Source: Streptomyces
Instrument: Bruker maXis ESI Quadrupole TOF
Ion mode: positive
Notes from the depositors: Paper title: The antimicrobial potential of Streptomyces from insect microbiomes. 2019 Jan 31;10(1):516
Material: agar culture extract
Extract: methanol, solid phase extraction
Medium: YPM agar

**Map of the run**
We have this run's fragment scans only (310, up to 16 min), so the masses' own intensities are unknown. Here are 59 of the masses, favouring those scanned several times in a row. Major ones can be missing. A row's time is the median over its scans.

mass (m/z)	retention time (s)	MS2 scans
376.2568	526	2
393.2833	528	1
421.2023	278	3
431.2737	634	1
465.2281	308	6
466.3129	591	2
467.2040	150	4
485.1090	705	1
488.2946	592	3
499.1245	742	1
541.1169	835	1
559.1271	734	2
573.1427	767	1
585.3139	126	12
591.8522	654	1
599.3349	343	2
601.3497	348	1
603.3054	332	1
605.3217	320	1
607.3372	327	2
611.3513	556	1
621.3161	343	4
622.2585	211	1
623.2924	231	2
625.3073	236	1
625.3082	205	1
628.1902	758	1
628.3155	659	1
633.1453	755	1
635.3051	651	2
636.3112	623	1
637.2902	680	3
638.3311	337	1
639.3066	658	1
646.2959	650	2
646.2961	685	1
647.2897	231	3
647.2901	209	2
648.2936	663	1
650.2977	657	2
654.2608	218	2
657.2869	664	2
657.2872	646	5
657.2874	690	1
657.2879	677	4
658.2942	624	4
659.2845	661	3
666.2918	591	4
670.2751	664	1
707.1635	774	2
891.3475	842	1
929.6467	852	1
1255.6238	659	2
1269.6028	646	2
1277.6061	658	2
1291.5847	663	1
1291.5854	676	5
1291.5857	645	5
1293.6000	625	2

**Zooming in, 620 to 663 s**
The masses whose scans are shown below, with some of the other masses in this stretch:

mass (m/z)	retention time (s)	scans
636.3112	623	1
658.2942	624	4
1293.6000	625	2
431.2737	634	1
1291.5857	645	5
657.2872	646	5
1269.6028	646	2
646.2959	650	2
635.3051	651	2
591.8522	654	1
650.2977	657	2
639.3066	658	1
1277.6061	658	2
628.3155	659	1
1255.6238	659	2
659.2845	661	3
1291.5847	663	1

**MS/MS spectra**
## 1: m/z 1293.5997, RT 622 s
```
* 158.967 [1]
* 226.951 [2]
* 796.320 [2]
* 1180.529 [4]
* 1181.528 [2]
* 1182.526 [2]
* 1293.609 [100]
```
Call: [M+Na]+ of C62H86N12O17; a weak lead is Actinomycin X0(beta), Cc1c2oc3c(C)ccc(C(=O)NC4C(=O)NC(C(C)C)C(=O)N5CCCC5C(=O)N(C)CC(=O)N(C)C(C(C)C)C(=O)OC4C)c3nc-2c(C(=O)NC2C(=O)NC(C(C)C)C(=O)N3CC(O)CC3C(=O)N(C)CC(=O)N(C)C(C(C)C)C(=O)OC2C)c(N)c1=O or something close to it. A better scan would help confirm this.
Ranked candidates for C62H86N12O17 [M+Na]+:
Actinomycin X0(beta), Cc1c2oc3c(C)ccc(C(=O)NC4C(=O)NC(C(C)C)C(=O)N5CCCC5C(=O)N(C)CC(=O)N(C)C(C(C)C)C(=O)OC4C)c3nc-2c(C(=O)NC2C(=O)NC(C(C)C)C(=O)N3CC(O)CC3C(=O)N(C)CC(=O)N(C)C(C(C)C)C(=O)OC2C)c(N)c1=O, p=0.26
Cc1c2oc3c(C)c(O)c(N)c(C(=O)NC4C(=O)NC(C(C)C)C(=O)N5CCCC5C(=O)N(C)CC(=O)N(C)C(C(C)C)C(=O)OC4C)c3nc-2c(C(=O)NC2C(=O)NC(C(C)C)C(=O)N3CCCC3C(=O)N(C)CC(=O)N(C)C(C(C)C)C(=O)OC2C)cc1=O, p=0.13
Cc1c2oc3c(C)ccc(C(=O)NC4C(=O)NC(C(C)C)C(=O)N5CC(O)CC5C(=O)N(C)CC(=O)N(C)C(C(C)C)C(=O)OC4C)c3nc-2c(C(=O)NC2C(=O)NC(C(C)C)C(=O)N3CCCC3C(=O)N(C)CC(=O)N(C)C(C(C)C)C(=O)OC2C)c(N)c1=O, p=0.07
none of these, p=0.54

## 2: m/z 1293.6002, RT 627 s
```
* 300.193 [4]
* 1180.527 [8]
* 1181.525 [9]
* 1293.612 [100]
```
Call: [M+Na]+ of C62H86N12O17; a weak lead is Actinomycin X0(beta), Cc1c2oc3c(C)ccc(C(=O)NC4C(=O)NC(C(C)C)C(=O)N5CCCC5C(=O)N(C)CC(=O)N(C)C(C(C)C)C(=O)OC4C)c3nc-2c(C(=O)NC2C(=O)NC(C(C)C)C(=O)N3CC(O)CC3C(=O)N(C)CC(=O)N(C)C(C(C)C)C(=O)OC2C)c(N)c1=O or something close to it. A better scan would help confirm this.
Ranked candidates for C62H86N12O17 [M+Na]+:
Actinomycin X0(beta), Cc1c2oc3c(C)ccc(C(=O)NC4C(=O)NC(C(C)C)C(=O)N5CCCC5C(=O)N(C)CC(=O)N(C)C(C(C)C)C(=O)OC4C)c3nc-2c(C(=O)NC2C(=O)NC(C(C)C)C(=O)N3CC(O)CC3C(=O)N(C)CC(=O)N(C)C(C(C)C)C(=O)OC2C)c(N)c1=O, p=0.26
Cc1c2oc3c(C)c(O)c(N)c(C(=O)NC4C(=O)NC(C(C)C)C(=O)N5CCCC5C(=O)N(C)CC(=O)N(C)C(C(C)C)C(=O)OC4C)c3nc-2c(C(=O)NC2C(=O)NC(C(C)C)C(=O)N3CCCC3C(=O)N(C)CC(=O)N(C)C(C(C)C)C(=O)OC2C)cc1=O, p=0.13
Cc1c2oc3c(C)ccc(C(=O)NC4C(=O)NC(C(C)C)C(=O)N5CC(O)CC5C(=O)N(C)CC(=O)N(C)C(C(C)C)C(=O)OC4C)c3nc-2c(C(=O)NC2C(=O)NC(C(C)C)C(=O)N3CCCC3C(=O)N(C)CC(=O)N(C)C(C(C)C)C(=O)OC2C)c(N)c1=O, p=0.07
none of these, p=0.54

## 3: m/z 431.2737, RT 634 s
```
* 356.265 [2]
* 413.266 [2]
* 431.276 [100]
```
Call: Best ion formula, uncertain: C24H40NaO5+. A better scan would help confirm this.

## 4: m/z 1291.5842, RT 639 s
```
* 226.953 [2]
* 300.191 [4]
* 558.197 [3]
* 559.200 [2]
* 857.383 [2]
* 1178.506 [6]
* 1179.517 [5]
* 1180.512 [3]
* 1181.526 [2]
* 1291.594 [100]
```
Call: [M+Na]+ of C62H84N12O17; a weak lead is actinomycin X2, Cc1c2oc3c(C)ccc(C(=O)NC4C(=O)NC(C(C)C)C(=O)N5CC(=O)CC5C(=O)N(C)CC(=O)N(C)C(C(C)C)C(=O)OC4C)c3nc-2c(C(=O)NC2C(=O)NC(C(C)C)C(=O)N3CCCC3C(=O)N(C)CC(=O)N(C)C(C(C)C)C(=O)OC2C)c(N)c1=O or something close to it. This ion alone may not settle the call.

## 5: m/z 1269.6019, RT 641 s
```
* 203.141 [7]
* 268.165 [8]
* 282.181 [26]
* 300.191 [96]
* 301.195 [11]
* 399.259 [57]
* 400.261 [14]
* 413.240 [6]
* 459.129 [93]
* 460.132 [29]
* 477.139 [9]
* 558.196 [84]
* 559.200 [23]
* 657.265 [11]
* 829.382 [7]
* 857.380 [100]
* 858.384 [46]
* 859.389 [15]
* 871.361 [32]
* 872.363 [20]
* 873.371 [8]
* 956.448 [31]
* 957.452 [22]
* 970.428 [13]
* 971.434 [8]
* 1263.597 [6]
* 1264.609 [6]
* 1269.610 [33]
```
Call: Appears at about the same time as scan 4, and together they fit one molecule, C62H84N12O17, as [M+Na]+ there and [M+H]+ here. [M+H]+ of C62H84N12O17; a weak lead is actinomycin X2, Cc1c2oc3c(C)ccc(C(=O)NC4C(=O)NC(C(C)C)C(=O)N5CC(=O)CC5C(=O)N(C)CC(=O)N(C)C(C(C)C)C(=O)OC4C)c3nc-2c(C(=O)NC2C(=O)NC(C(C)C)C(=O)N3CCCC3C(=O)N(C)CC(=O)N(C)C(C(C)C)C(=O)OC2C)c(N)c1=O or something close to it.
Ranked candidates for C62H84N12O17 [M+H]+:
Actinomycin X2, Cc1c2oc3c(C)ccc(C(=O)NC4C(=O)NC(C(C)C)C(=O)N5CCCC5C(=O)N(C)CC(=O)N(C)C(C(C)C)C(=O)OC4C)c3nc-2c(C(=O)NC2C(=O)NC(C(C)C)C(=O)N3CC(=O)CC3C(=O)N(C)CC(=O)N(C)C(C(C)C)C(=O)OC2C)c(N)c1=O, p=0.23
RSP 01, Cc1c2oc3c(C)ccc(C(=O)NC4C(=O)NC(C(C)C)C(=O)N5CCCC5C(=O)N(C)CC(=O)N(C)C(C(C)C)C(=O)OC4C)c3nc-2c(C(=O)NC2C(=O)NC(C(C)C)C(=O)N3C(=O)CCC3C(=O)N(C)CC(=O)N(C)C(C(C)C)C(=O)OC2C)c(N)c1=O, p=0.04
none of these, p=0.73

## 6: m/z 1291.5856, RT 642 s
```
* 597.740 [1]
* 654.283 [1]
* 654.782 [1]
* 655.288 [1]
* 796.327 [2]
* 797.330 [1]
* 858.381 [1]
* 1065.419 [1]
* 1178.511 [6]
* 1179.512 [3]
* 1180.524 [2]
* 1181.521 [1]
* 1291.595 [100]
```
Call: Best ion formula, uncertain: C62H84N12NaO17+.
Ranked candidates for C62H84N12O17 [M+Na]+:
Actinomycin X2, Cc1c2oc3c(C)ccc(C(=O)NC4C(=O)NC(C(C)C)C(=O)N5CCCC5C(=O)N(C)CC(=O)N(C)C(C(C)C)C(=O)OC4C)c3nc-2c(C(=O)NC2C(=O)NC(C(C)C)C(=O)N3CC(=O)CC3C(=O)N(C)CC(=O)N(C)C(C(C)C)C(=O)OC2C)c(N)c1=O, p=0.12
RSP 01, Cc1c2oc3c(C)ccc(C(=O)NC4C(=O)NC(C(C)C)C(=O)N5CCCC5C(=O)N(C)CC(=O)N(C)C(C(C)C)C(=O)OC4C)c3nc-2c(C(=O)NC2C(=O)NC(C(C)C)C(=O)N3C(=O)CCC3C(=O)N(C)CC(=O)N(C)C(C(C)C)C(=O)OC2C)c(N)c1=O, p=0.11
Cc1c2oc3c(C)ccc(C(=O)NC4C(=O)NC(C(C)C)C(=O)N5CCCC5C(=O)N(C)CC(=O)N(C)C(C(C)C)C(=O)OC4C(C)C)c3nc-2c(C(=O)NC2C(=O)NC(C(C)C)C(=O)N3CC(=O)CC3C(=O)N(C)CC(=O)N(C)C(C)C(=O)OC2C)c(N)c1=O (in silico), p=0.07
Actinomycin Z4, Cc1c2oc3c(C)ccc(C(=O)NC4C(=O)NC(C(C)C)C(=O)N5C(C)CCC5C(=O)N(C)CC(=O)N(C)C(C(C)C)C(=O)OC4C)c3nc-2c(C(=O)NC2C(=O)NC(C(C)C)C(=O)N3C(C)C(=O)CC3C(=O)N(C)CC(=O)N(C)C(C)C(=O)OC2C)c(N)c1=O, p=0.07
none of these, p=0.63

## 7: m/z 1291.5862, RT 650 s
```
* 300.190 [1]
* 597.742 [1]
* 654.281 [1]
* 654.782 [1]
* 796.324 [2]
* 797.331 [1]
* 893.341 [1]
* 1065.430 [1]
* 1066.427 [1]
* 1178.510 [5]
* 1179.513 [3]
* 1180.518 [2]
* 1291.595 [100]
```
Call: Best ion formula, uncertain: C62H84N12NaO17+.
Ranked candidates for C62H84N12O17 [M+Na]+:
Actinomycin X2, Cc1c2oc3c(C)ccc(C(=O)NC4C(=O)NC(C(C)C)C(=O)N5CCCC5C(=O)N(C)CC(=O)N(C)C(C(C)C)C(=O)OC4C)c3nc-2c(C(=O)NC2C(=O)NC(C(C)C)C(=O)N3CC(=O)CC3C(=O)N(C)CC(=O)N(C)C(C(C)C)C(=O)OC2C)c(N)c1=O, p=0.12
RSP 01, Cc1c2oc3c(C)ccc(C(=O)NC4C(=O)NC(C(C)C)C(=O)N5CCCC5C(=O)N(C)CC(=O)N(C)C(C(C)C)C(=O)OC4C)c3nc-2c(C(=O)NC2C(=O)NC(C(C)C)C(=O)N3C(=O)CCC3C(=O)N(C)CC(=O)N(C)C(C(C)C)C(=O)OC2C)c(N)c1=O, p=0.11
Cc1c2oc3c(C)ccc(C(=O)NC4C(=O)NC(C(C)C)C(=O)N5CCCC5C(=O)N(C)CC(=O)N(C)C(C(C)C)C(=O)OC4C(C)C)c3nc-2c(C(=O)NC2C(=O)NC(C(C)C)C(=O)N3CC(=O)CC3C(=O)N(C)CC(=O)N(C)C(C)C(=O)OC2C)c(N)c1=O (in silico), p=0.07
Actinomycin Z4, Cc1c2oc3c(C)ccc(C(=O)NC4C(=O)NC(C(C)C)C(=O)N5C(C)CCC5C(=O)N(C)CC(=O)N(C)C(C(C)C)C(=O)OC4C)c3nc-2c(C(=O)NC2C(=O)NC(C(C)C)C(=O)N3C(C)C(=O)CC3C(=O)N(C)CC(=O)N(C)C(C)C(=O)OC2C)c(N)c1=O, p=0.07
none of these, p=0.63

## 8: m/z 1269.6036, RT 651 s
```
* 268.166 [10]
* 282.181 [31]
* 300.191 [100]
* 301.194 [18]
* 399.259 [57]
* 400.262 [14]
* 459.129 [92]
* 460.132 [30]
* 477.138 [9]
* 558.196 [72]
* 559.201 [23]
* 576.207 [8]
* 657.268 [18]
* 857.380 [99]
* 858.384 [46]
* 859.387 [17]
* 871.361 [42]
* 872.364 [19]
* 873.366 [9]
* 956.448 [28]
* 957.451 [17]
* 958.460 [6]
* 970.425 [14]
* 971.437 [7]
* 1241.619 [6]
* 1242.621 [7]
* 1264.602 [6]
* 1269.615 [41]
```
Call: Elutes with scan 4, and together they fit one molecule, C62H84N12O17, as [M+Na]+ there and [M+H]+ here. [M+H]+ of C62H84N12O17; a weak lead is actinomycin X2, Cc1c2oc3c(C)ccc(C(=O)NC4C(=O)NC(C(C)C)C(=O)N5CC(=O)CC5C(=O)N(C)CC(=O)N(C)C(C(C)C)C(=O)OC4C)c3nc-2c(C(=O)NC2C(=O)NC(C(C)C)C(=O)N3CCCC3C(=O)N(C)CC(=O)N(C)C(C(C)C)C(=O)OC2C)c(N)c1=O or something close to it.
Peak formulas, by exact mass:
1241.619 C61H85N12O16+ loss of CO
1242.621 C61H84N11O17+ loss of HCN
1269.615 C62H85N12O17+ precursor
Ranked candidates for C62H84N12O17 [M+H]+:
Actinomycin X2, Cc1c2oc3c(C)ccc(C(=O)NC4C(=O)NC(C(C)C)C(=O)N5CCCC5C(=O)N(C)CC(=O)N(C)C(C(C)C)C(=O)OC4C)c3nc-2c(C(=O)NC2C(=O)NC(C(C)C)C(=O)N3CC(=O)CC3C(=O)N(C)CC(=O)N(C)C(C(C)C)C(=O)OC2C)c(N)c1=O, p=0.23
RSP 01, Cc1c2oc3c(C)ccc(C(=O)NC4C(=O)NC(C(C)C)C(=O)N5CCCC5C(=O)N(C)CC(=O)N(C)C(C(C)C)C(=O)OC4C)c3nc-2c(C(=O)NC2C(=O)NC(C(C)C)C(=O)N3C(=O)CCC3C(=O)N(C)CC(=O)N(C)C(C(C)C)C(=O)OC2C)c(N)c1=O, p=0.04
none of these, p=0.73

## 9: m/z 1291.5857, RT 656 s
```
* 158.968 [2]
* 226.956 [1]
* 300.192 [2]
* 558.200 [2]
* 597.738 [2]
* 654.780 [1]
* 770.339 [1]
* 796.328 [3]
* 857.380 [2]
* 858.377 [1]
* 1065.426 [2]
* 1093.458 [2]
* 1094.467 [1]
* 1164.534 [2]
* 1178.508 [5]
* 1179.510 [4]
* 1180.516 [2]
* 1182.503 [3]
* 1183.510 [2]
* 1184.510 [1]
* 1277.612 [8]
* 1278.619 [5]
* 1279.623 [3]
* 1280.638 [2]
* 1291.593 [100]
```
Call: Best ion formula, uncertain: C62H84N12NaO17+. Class: Peptidomimetics. This ion alone may not settle the call.
Peak formulas, by exact mass:
226.956 C4N2NaO8+
1291.593 C62H84N12NaO17+ precursor

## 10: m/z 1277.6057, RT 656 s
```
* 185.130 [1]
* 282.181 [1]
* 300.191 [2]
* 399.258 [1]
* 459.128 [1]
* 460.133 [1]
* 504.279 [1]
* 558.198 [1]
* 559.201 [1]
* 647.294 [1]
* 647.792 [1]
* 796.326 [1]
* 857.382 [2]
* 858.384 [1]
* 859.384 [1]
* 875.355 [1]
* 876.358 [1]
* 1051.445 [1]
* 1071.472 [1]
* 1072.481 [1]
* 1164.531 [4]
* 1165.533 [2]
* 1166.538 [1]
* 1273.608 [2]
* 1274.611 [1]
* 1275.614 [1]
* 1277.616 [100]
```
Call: [M+Na]+ of C62H86N12O16; probably Actinomycin D-CD, CCC(C)C1NC(=O)C(NC(=O)c2cccc3oc4c(C)c(=O)c(N)c(C(=O)NC5C(=O)NC(C(C)C)C(=O)N6CCCC6C(=O)N(C)CC(=O)N(C)C(C(C)C)C(=O)OC5C)c-4nc23)C(C)OC(=O)C(C(C)C)N(C)C(=O)CN(C)C(=O)C2CCCN2C1=O or a near isomer.

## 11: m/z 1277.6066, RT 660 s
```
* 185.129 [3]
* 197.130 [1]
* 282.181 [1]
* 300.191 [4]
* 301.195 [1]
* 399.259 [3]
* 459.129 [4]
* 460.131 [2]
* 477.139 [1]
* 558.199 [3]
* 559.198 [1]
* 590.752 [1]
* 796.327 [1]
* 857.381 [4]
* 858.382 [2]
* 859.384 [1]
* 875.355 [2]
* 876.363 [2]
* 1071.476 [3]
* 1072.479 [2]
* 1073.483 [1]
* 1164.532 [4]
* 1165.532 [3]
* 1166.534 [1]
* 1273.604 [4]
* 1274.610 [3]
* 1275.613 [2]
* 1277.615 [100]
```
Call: [M+Na]+ of C62H86N12O16; probably Actinomycin D-CD, CCC(C)C1NC(=O)C(NC(=O)c2cccc3oc4c(C)c(=O)c(N)c(C(=O)NC5C(=O)NC(C(C)C)C(=O)N6CCCC6C(=O)N(C)CC(=O)N(C)C(C(C)C)C(=O)OC5C)c-4nc23)C(C)OC(=O)C(C(C)C)N(C)C(=O)CN(C)C(=O)C2CCCN2C1=O or a near isomer.

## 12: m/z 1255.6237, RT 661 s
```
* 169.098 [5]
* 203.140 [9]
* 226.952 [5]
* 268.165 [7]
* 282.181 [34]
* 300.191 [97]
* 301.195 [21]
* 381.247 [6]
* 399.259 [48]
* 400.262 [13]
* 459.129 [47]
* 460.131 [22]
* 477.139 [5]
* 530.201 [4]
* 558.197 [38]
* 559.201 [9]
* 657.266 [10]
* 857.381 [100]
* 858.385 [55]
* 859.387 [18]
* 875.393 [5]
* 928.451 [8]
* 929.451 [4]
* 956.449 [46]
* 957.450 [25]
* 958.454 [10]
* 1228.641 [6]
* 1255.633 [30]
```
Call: Comes out with scan 10, and the two masses fit one molecule, C62H86N12O16, as [M+Na]+ there and [M+H]+ here. Going by this scan only: [M+H]+ of C62H86N12O16; a weak lead is Actinomycin D, Cc1c2oc3c(C)ccc(C(=O)NC4C(=O)NC(C(C)C)C(=O)N5CCCC5C(=O)N(C)CC(=O)N(C)C(C(C)C)C(=O)OC4C)c3nc-2c(C(=O)NC2C(=O)NC(C(C)C)C(=O)N3CCCC3C(=O)N(C)CC(=O)N(C)C(C(C)C)C(=O)OC2C)c(N)c1=O or something close to it.
Peak formulas, by exact mass:
169.098 C8H13N2O2+
203.140 C9H19N2O3+
1228.641 C61H86N11O16+ loss of HCN
1255.633 C62H87N12O16+ precursor

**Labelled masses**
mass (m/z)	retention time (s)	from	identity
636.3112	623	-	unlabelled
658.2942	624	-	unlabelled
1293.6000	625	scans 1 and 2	tentatively Actinomycin X0(beta) or an isomer, C62H86N12O17 [M+Na]+
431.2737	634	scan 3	tentatively C24H40NaO5+
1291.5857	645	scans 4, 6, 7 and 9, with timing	probably [M+Na]+ of the molecule that gives 1269.6028 (tentatively actinomycin X2 or an isomer)
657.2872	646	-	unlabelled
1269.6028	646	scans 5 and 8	tentatively actinomycin X2 or an isomer, C62H84N12O17 [M+H]+
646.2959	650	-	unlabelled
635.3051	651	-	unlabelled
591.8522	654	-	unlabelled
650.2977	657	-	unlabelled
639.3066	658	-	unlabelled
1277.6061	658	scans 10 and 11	likely Actinomycin D-CD or an isomer, C62H86N12O16 [M+Na]+
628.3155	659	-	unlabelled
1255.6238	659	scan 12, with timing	tentatively Actinomycin D or an isomer, C62H86N12O16 [M+H]+, though it may just be [M+H]+ of the molecule that gives 1277.6061 (likely Actinomycin D-CD or an isomer)
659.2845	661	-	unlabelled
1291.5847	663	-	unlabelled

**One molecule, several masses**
- At 646 s, 2 masses probably come from one molecule, tentatively actinomycin X2 or an isomer (C62H84N12O17): 1269.6028 [M+H]+ and 1291.5857 [M+Na]+.